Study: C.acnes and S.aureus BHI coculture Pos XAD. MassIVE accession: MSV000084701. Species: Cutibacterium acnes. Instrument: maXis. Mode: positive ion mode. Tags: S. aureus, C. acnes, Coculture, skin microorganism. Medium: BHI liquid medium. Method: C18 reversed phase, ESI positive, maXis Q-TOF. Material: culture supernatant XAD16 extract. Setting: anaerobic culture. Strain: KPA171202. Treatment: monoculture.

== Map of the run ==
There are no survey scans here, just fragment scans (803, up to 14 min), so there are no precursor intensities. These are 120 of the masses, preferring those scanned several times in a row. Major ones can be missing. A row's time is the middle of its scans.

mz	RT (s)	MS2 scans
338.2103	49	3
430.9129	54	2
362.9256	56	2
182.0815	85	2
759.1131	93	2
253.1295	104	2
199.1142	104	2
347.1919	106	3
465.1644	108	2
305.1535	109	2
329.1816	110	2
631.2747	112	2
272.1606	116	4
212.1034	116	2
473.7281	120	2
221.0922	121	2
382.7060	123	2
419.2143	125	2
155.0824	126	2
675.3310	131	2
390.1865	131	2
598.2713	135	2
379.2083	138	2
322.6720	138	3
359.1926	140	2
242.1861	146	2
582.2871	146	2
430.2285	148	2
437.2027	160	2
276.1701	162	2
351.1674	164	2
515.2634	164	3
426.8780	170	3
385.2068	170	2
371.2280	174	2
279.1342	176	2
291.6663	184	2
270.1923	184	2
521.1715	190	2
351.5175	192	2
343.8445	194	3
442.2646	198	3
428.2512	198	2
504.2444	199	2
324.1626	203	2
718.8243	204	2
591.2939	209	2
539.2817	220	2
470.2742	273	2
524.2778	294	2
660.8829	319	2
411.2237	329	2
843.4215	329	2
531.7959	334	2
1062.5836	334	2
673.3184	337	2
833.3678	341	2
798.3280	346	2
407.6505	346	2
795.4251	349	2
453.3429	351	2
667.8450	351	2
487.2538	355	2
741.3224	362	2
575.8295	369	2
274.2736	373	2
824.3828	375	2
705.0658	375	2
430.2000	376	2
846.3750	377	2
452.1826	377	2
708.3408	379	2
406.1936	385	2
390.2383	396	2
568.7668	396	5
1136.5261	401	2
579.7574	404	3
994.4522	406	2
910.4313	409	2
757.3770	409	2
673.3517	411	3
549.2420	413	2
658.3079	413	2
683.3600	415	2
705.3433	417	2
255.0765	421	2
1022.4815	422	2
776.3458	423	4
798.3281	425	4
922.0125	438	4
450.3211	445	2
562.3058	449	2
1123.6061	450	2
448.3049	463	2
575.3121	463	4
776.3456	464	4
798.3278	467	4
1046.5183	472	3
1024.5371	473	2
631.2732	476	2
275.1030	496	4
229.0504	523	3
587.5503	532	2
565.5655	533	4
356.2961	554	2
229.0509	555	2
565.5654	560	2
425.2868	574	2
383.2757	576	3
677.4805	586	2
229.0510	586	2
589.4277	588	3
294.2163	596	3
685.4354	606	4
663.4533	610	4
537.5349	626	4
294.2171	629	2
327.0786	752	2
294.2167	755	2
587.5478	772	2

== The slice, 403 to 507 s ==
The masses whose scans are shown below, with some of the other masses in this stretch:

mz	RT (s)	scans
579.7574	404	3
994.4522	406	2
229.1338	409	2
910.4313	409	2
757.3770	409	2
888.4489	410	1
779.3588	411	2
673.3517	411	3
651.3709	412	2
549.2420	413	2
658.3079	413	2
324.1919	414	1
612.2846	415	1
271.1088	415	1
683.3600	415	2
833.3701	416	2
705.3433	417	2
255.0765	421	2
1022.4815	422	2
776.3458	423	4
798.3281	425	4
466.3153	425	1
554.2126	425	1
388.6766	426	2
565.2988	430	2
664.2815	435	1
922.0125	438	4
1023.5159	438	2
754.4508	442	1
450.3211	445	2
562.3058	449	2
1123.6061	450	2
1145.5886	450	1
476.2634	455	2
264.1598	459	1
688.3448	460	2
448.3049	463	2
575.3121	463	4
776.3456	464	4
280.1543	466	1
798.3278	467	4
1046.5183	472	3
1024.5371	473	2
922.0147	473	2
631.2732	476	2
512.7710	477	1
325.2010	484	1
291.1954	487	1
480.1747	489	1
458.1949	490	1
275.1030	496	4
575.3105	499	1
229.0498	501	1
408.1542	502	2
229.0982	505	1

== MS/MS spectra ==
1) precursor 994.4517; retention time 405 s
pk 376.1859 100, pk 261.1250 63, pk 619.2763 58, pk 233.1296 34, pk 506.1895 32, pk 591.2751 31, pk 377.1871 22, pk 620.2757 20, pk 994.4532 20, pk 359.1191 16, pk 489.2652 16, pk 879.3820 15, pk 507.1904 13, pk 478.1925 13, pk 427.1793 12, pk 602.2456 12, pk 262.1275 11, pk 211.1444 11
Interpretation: Tentative composition C47H64N9O15+.
Annotated peaks: 994.4532 precursor | 879.3820 C42H55N8O13+ | 211.1444 C11H19N2O2+

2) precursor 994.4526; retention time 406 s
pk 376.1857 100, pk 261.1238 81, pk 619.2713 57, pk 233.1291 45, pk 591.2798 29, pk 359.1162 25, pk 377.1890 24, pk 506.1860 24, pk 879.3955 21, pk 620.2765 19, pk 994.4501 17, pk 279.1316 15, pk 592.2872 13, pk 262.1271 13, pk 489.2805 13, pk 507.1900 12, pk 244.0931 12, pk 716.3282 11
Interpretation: Tentative composition C47H64N9O15+.
Annotated peaks: 994.4501 precursor | 261.1238 C14H17N2O3+ | 233.1291 C13H17N2O2+

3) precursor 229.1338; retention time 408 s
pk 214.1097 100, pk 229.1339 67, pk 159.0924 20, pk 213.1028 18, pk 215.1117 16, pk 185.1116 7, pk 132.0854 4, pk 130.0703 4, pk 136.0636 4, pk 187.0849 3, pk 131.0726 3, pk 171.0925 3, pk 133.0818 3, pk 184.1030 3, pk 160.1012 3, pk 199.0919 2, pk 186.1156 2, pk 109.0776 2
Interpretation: C14H17N2O+; most likely C14H16N2O as [M+H]+. No structure assigned. A better scan would help confirm this.
Possible structures for C14H16N2O [M+H]+ (probability): Aureusimine B, CC(C)c1ncc(Cc2ccccc2)[nH]c1=O: 0.25 | none of these: 0.75
Annotated peaks: 229.1339 precursor | 214.1097 C13H14N2O+• | 213.1028 C13H13N2O+

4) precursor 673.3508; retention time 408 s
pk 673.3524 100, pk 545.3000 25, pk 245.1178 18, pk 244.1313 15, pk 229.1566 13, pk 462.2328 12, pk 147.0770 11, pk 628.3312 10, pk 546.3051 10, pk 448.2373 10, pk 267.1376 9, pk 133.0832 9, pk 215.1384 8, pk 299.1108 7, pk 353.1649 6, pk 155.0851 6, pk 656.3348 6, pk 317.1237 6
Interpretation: C31H50N6NaO9+; most likely C31H50N6O9 as [M+Na]+. No structure assigned. A better scan would help confirm this.
Annotated peaks: 673.3524 precursor | 628.3312 C30H47N5NaO8+ | 267.1376 C18H19O2+ | 245.1178 C15H17O3+ | 215.1384 C10H19N2O3+ | 155.0851 C12H11+ | 147.0770 C8H12NaO+

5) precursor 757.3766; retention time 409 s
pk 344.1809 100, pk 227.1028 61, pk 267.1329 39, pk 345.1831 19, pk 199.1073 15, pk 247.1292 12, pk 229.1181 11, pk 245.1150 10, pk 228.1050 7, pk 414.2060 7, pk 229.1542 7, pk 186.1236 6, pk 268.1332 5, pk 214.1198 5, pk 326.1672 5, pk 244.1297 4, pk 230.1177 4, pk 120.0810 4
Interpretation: Tentative composition C37H53N6O11+.
Annotated peaks: 344.1809 C15H26N3O6+ | 268.1332 C17H18NO2+ | 230.1177 C14H16NO2+ | 229.1542 C11H21N2O3+ | 199.1073 C9H15N2O3+ | 186.1236 C8H16N3O2+ | 120.0810 C8H10N+

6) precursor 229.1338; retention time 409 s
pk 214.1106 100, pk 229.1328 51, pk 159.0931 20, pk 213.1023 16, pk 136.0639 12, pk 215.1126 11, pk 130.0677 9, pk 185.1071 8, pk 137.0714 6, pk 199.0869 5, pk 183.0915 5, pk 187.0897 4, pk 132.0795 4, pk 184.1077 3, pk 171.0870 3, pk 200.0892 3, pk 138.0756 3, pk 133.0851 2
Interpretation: C14H17N2O+; most likely C14H16N2O as [M+H]+. No structure assigned. A better scan would help confirm this.
Possible structures for C14H16N2O [M+H]+ (probability): Aureusimine B, CC(C)c1ncc(Cc2ccccc2)[nH]c1=O: 0.28 | none of these: 0.72
Annotated peaks: 229.1328 precursor | 214.1106 C13H14N2O+• | 213.1023 C13H13N2O+ | 199.0869 C12H11N2O+ | 185.1071 C12H13N2+ | 183.0915 C12H11N2+ | 137.0714 C7H9N2O+

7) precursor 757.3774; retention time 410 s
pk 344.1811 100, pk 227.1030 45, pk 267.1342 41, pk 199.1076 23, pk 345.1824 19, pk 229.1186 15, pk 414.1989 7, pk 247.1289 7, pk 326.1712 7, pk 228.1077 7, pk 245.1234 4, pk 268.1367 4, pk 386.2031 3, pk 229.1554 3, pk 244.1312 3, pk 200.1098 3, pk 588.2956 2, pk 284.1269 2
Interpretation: Tentative composition C37H53N6O11+.
Annotated peaks: 344.1811 C15H26N3O6+ | 245.1234 C9H17N4O4+ | 199.1076 C9H15N2O3+

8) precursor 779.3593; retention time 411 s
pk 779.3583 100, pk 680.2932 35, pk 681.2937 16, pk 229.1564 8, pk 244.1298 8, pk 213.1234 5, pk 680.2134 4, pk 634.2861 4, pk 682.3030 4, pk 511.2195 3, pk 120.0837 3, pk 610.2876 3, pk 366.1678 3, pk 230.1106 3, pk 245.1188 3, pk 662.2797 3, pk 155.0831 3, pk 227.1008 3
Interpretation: Tentative composition C37H52N6NaO11+. This ion alone may not settle the call.
Annotated peaks: 779.3583 precursor | 680.2932 C34H42N5O10+ | 230.1106 C7H17N3NaO4+ | 229.1564 C14H22NaO+

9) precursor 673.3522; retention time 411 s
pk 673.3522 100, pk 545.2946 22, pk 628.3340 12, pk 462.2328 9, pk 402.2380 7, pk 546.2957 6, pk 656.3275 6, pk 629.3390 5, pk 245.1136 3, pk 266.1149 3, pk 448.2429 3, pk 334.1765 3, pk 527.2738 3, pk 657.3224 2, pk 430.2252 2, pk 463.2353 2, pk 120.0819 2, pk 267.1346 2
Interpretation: C31H50N6NaO9+; most likely C31H50N6O9 as [M+Na]+. No structure assigned.
Annotated peaks: 673.3522 precursor | 657.3224 C30H46N6NaO9+ | 656.3275 C31H47N5NaO9+ | 430.2252 C16H33N5NaO7+ | 266.1149 C15H17NNaO2+

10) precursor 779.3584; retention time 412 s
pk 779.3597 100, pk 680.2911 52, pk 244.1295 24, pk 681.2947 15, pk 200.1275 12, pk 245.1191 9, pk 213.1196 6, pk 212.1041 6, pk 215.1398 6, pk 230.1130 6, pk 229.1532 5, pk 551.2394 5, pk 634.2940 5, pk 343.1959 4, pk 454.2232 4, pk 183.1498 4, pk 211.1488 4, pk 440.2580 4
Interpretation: Tentative composition C37H52N6NaO11+. This ion alone may not settle the call.
Annotated peaks: 779.3597 precursor | 229.1532 C11H21N2O3+ | 215.1398 C13H20NaO+ | 212.1041 C12H15NNaO+ | 200.1275 C10H18NO3+

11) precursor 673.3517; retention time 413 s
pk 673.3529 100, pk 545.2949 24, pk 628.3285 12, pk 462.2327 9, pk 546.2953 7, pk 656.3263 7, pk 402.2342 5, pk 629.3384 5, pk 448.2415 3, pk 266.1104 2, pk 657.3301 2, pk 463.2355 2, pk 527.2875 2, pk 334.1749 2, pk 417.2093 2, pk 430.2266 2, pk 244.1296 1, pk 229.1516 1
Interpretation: C31H50N6NaO9+; most likely C31H50N6O9 as [M+Na]+. No structure assigned.
Annotated peaks: 673.3529 precursor | 656.3263 C31H47N5NaO9+ | 629.3384 C30H48N5NaO8+• | 628.3285 C30H47N5NaO8+ | 527.2875 C28H39N4O6+ | 266.1104 C10H17N3NaO4+ | 229.1516 C9H22N2NaO3+

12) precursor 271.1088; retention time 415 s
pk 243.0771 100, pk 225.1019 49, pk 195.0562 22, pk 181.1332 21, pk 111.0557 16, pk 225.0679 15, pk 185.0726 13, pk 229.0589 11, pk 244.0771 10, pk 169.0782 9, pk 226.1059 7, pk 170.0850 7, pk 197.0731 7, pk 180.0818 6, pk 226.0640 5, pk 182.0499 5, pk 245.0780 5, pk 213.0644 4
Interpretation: C15H15N2O3+; most likely C15H14N2O3 as [M+H]+. No structure assigned. A better scan would help confirm this.
Possible structures for C15H14N2O3 [M+H]+ (probability): Cuscutamine, O=C(O)C1Cc2c([nH]c3ccccc23)C2CCC(=O)N12: 0.11 | none of these: 0.89
Annotated peaks: 243.0771 C13H11N2O3+ | 229.0589 C12H9N2O3+ | 225.1019 C14H13N2O+ | 213.0644 C12H9N2O2+ | 111.0557 C5H7N2O+

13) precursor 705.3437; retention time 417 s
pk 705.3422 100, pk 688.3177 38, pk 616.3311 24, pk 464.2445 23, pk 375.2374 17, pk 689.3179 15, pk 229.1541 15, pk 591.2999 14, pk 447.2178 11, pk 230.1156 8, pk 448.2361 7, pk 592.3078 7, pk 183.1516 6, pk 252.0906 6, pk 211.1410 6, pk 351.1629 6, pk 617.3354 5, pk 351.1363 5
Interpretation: Precursor loses NH3 to 688.3177. No confident formula. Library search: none.

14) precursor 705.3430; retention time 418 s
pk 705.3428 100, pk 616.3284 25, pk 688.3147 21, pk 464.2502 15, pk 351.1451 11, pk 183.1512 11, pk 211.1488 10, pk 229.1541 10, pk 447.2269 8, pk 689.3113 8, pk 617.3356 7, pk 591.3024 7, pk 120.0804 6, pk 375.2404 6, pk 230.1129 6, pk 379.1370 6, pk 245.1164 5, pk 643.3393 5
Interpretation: Precursor loses NH3 to 688.3147. Low-mass fragments fit 120.0804 C8H10N+. Tentative formulas, best first: C32H53N2O15+, score 0.31. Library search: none.

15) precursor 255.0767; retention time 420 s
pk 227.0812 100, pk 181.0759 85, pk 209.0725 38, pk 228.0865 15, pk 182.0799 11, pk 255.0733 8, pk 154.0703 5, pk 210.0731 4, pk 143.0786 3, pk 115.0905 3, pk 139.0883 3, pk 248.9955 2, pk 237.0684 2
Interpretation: Precursor loses CO to 227.0812, C2H2O3 to 181.0759. Tentative formulas, best first: C12H16O4P+, score 0.25. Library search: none.

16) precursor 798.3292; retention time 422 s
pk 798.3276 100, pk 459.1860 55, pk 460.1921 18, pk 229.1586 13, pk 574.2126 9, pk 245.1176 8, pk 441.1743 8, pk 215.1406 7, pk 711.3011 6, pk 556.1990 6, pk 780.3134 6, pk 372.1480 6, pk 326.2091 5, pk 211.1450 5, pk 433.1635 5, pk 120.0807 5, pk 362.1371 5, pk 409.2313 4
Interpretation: C35H49N7NaO13+; most likely C35H49N7O13 as [M+Na]+. No structure assigned. Class: Polypeptides. This ion alone may not settle the call.
Annotated peaks: 798.3276 precursor | 780.3134 C35H47N7NaO12+ | 245.1176 C15H17O3+ | 229.1586 C16H21O+ | 215.1406 C13H20NaO+ | 120.0807 C8H10N+

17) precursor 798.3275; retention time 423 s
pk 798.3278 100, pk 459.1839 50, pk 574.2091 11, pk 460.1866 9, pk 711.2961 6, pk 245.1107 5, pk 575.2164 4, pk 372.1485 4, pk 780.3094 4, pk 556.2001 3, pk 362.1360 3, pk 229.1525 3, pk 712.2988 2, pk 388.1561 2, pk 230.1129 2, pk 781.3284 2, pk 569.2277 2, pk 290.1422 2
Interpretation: C35H49N7NaO13+; most likely C35H49N7O13 as [M+Na]+. No structure assigned. Class: Polypeptides. This ion alone may not settle the call.

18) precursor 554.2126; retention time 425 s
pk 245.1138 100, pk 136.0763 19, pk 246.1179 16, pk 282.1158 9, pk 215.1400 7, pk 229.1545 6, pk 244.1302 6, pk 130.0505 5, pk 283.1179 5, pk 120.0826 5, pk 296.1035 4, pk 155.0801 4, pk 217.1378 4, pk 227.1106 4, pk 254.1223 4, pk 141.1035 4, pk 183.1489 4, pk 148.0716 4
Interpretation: Tentative composition C29H36N3O4S2+.
Possible structures for C29H35N3O4S2 [M+H]+ (probability): CC(C)(C)OC(=O)CC1CCC(c2ccc(C(=O)Nc3nnc(CS(=O)Cc4ccccc4)s3)cc2)CC1: 0.20 | CS(=O)C(c1ccccc1)c1nnc(NC(=O)c2ccc(C3CCC(CC(=O)OC(C)(C)C)CC3)cc2)s1: 0.05 | none of these: 0.75
Annotated peaks: 283.1179 C15H23OS2+ | 282.1158 C14H20NO3S+ | 245.1138 C11H21N2S2+ | 229.1545 C11H21N2O3+ | 227.1106 C12H19O2S+ | 155.0801 C7H11N2O2+ | 136.0763 C8H10NO+ | 130.0505 C5H8NO3+

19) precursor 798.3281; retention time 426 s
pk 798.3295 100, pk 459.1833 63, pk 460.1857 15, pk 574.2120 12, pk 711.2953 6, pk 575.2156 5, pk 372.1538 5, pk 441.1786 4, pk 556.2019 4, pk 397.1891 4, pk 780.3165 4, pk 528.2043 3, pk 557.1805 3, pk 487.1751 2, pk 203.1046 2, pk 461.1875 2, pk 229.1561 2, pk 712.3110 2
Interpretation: C35H49N7NaO13+; most likely C35H49N7O13 as [M+Na]+. No structure assigned. Class: Polypeptides. This ion alone may not settle the call.
Annotated peaks: 798.3295 precursor | 780.3165 C35H47N7NaO12+

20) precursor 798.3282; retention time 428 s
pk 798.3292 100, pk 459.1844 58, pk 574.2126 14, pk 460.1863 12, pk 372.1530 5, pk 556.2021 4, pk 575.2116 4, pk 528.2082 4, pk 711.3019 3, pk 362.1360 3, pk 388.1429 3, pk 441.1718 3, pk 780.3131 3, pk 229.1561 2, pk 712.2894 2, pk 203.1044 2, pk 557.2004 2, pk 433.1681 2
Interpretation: C35H49N7NaO13+; most likely C35H49N7O13 as [M+Na]+. No structure assigned. This ion alone may not settle the call.
Annotated peaks: 798.3292 precursor | 780.3131 C35H47N7NaO12+

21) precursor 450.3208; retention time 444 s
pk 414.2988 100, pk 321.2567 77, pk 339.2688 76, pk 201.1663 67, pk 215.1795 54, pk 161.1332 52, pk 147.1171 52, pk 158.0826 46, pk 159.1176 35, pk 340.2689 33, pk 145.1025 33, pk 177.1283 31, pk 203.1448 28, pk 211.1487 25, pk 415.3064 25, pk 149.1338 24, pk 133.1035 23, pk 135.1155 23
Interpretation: Composition C26H44NO5+; not identified further. A better scan would help confirm this.

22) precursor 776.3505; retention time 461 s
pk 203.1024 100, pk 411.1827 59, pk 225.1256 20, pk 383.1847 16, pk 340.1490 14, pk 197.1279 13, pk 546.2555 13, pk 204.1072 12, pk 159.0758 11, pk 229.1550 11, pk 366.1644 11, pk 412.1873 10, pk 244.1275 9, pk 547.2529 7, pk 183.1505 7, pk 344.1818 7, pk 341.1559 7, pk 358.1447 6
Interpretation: C35H50N7O13+; most likely C35H49N7O13 as [M+H]+. No structure assigned. Class: Polypeptides.
Annotated peaks: 244.1275 C10H18N3O4+ | 229.1550 C11H21N2O3+ | 225.1256 C16H17O+ | 197.1279 C10H17N2O2+ | 159.0758 C6H11N2O3+

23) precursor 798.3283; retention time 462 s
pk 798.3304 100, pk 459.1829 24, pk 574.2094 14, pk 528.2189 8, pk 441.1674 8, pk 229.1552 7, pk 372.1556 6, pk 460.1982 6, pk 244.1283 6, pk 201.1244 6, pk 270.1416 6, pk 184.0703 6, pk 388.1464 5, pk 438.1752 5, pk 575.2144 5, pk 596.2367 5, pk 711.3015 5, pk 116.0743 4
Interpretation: Appears at about the same time as scan 22, and the two masses fit one molecule, C35H49N7O13, as [M+H]+ there and [M+Na]+ here. The ion is then C35H49N7NaO13+.
Annotated peaks: 798.3304 precursor | 201.1244 C12H18NaO+ | 184.0703 C7H10N3O3+

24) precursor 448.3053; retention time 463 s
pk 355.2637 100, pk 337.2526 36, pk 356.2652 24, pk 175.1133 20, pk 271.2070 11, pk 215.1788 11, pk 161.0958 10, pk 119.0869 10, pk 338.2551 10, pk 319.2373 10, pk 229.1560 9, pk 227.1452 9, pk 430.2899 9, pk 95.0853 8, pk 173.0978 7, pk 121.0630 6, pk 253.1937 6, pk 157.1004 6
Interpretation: Composition C26H42NO5+; not identified further. Class: Steroids and steroid derivatives. A better scan would help confirm this.
Annotated peaks: 355.2637 C24H35O2+ | 337.2526 C24H33O+ | 253.1937 C19H25+ | 215.1788 C16H23+ | 161.0958 C11H13O+ | 157.1004 C12H13+ | 95.0853 C7H11+

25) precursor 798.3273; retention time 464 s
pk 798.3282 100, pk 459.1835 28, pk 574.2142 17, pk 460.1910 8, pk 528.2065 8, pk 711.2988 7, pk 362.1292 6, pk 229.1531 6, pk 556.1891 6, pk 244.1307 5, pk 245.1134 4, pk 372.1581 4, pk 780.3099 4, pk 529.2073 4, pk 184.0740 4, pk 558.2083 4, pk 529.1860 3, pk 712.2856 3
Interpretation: Comes out with scan 22, and the two masses fit one molecule, C35H49N7O13, as [M+H]+ there and [M+Na]+ here. So this ion is probably C35H49N7NaO13+.
Annotated peaks: 798.3282 precursor | 780.3099 C35H47N7NaO12+ | 712.2856 C31H43N7NaO11+ | 711.2988 C34H43N6O11+ | 229.1531 C11H21N2O3+

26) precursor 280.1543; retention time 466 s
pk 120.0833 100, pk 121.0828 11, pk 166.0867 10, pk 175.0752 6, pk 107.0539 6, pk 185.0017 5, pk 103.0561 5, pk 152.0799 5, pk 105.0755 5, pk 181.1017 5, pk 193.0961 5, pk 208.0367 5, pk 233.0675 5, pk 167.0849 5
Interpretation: Tentative composition C15H22NO4+. A better scan would help confirm this. Much of the strong signal is not assigned to this ion.

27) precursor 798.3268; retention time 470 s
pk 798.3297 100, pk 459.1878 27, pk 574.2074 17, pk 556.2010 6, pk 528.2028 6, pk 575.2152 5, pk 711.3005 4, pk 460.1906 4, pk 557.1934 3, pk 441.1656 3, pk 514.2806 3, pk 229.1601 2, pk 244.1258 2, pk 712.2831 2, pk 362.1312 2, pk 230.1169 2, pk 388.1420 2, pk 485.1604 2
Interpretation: Appears at about the same time as scan 22, and together they fit one molecule, C35H49N7O13, as [M+H]+ there and [M+Na]+ here. That would make the ion C35H49N7NaO13+.
Annotated peaks: 798.3297 precursor | 712.2831 C34H42N5O12+ | 230.1169 C14H16NO2+

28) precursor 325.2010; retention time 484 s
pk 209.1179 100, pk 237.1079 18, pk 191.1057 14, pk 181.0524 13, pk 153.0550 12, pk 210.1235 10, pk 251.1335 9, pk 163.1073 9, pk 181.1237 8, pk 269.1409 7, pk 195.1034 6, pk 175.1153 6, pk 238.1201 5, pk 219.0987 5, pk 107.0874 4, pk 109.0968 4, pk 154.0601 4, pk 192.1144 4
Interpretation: Composition C18H29O5+; not identified further. A better scan would help confirm this.

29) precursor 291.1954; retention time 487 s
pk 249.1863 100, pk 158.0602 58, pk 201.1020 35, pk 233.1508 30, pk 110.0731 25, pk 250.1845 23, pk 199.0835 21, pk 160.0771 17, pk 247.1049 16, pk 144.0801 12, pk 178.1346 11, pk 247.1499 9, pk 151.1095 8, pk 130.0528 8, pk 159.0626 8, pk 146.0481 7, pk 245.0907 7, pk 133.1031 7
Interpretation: Composition C18H27O3+; not identified further. A better scan would help confirm this. Much of the strong signal is not assigned to this ion.

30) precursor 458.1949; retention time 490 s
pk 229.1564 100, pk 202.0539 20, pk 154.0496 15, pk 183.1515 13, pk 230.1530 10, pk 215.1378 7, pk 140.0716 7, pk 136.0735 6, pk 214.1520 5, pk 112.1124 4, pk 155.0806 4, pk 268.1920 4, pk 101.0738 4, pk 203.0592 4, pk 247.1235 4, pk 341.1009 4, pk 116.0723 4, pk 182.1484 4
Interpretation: Tentative composition C20H32N3O7S+.
Annotated peaks: 230.1530 C15H20NO+ | 229.1564 C14H19N3+• | 215.1378 C10H19N2O3+ | 154.0496 C7H8NO3+ | 112.1124 C7H14N+

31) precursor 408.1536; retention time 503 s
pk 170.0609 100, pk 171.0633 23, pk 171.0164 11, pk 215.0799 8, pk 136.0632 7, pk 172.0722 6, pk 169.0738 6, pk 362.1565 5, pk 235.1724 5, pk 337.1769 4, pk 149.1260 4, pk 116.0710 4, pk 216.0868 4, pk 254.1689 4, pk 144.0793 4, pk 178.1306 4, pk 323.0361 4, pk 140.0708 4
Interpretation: C22H22N3O5+; most likely C22H21N3O5 as [M+H]+. No structure assigned.

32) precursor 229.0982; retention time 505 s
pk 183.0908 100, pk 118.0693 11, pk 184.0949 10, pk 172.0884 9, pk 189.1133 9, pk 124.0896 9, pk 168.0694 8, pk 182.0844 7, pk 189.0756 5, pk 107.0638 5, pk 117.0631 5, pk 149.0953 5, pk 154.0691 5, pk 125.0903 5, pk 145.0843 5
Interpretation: [M+H]+ of C13H12N2O2; best candidate, uncertain: CC1=NC(C(=O)O)Cc2c1[nH]c1ccccc21. A better scan would help confirm this.
Possible structures for C13H12N2O2 [M+H]+ (probability): CC1=NC(C(=O)O)Cc2c1[nH]c1ccccc21: 0.65 | none of these: 0.35
Annotated peaks: 183.0908 C12H11N2+

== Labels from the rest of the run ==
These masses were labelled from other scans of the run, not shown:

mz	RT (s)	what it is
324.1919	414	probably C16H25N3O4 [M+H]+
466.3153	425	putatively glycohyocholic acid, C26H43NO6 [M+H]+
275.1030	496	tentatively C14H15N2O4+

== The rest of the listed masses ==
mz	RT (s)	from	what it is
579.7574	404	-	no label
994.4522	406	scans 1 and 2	tentatively C47H64N9O15+
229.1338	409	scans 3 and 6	probably C14H16N2O [M+H]+
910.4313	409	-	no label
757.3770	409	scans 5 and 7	tentatively C37H53N6O11+
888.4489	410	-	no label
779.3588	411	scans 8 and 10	tentatively C37H52N6NaO11+
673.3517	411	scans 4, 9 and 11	probably C31H50N6O9 [M+Na]+
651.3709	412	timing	probably [M+H]+ of the molecule that gives 673.3517 (C31H50N6O9)
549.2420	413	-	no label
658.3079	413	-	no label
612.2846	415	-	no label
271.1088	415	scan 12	probably C15H14N2O3 [M+H]+
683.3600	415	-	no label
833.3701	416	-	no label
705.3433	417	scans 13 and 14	no label
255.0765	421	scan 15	no label
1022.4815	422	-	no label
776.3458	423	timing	probably [M+H]+ of the molecule that gives 798.3281 (C35H49N7O13)
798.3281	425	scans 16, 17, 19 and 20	probably C35H49N7O13 [M+Na]+
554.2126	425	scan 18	tentatively C29H36N3O4S2+
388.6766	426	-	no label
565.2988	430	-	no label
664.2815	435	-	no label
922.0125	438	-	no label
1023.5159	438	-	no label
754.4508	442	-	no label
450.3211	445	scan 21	probably C26H44NO5+
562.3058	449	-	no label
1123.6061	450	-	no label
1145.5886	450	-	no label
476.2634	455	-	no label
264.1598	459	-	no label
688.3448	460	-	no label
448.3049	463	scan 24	probably C26H42NO5+
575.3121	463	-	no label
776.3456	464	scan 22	probably C35H49N7O13 [M+H]+
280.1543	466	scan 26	tentatively C15H22NO4+ (the spectrum may be mixed)
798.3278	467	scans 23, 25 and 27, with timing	probably [M+Na]+ of the molecule that gives 776.3456 (C35H49N7O13)
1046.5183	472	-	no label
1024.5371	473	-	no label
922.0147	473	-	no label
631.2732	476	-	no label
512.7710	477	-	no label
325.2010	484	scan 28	probably C18H29O5+
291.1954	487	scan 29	probably C18H27O3+ (the spectrum may be mixed)
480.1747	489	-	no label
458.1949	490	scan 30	tentatively C20H32N3O7S+
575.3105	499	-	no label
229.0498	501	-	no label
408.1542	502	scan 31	probably C22H21N3O5 [M+H]+
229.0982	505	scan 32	tentatively CC1=NC(C(=O)O)Cc2c1[nH]c1ccccc21, C13H12N2O2 [M+H]+

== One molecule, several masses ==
- At 411 s, 2 masses probably come from one molecule, C31H50N6O9: 673.3517 [M+Na]+ and 651.3709 [M+H]+.
- At 425 s, 2 masses probably come from one molecule, C35H49N7O13: 798.3281 [M+Na]+ and 776.3458 [M+H]+.
- At 464 s, 2 masses probably come from one molecule, C35H49N7O13: 776.3456 [M+H]+ and 798.3278 [M+Na]+.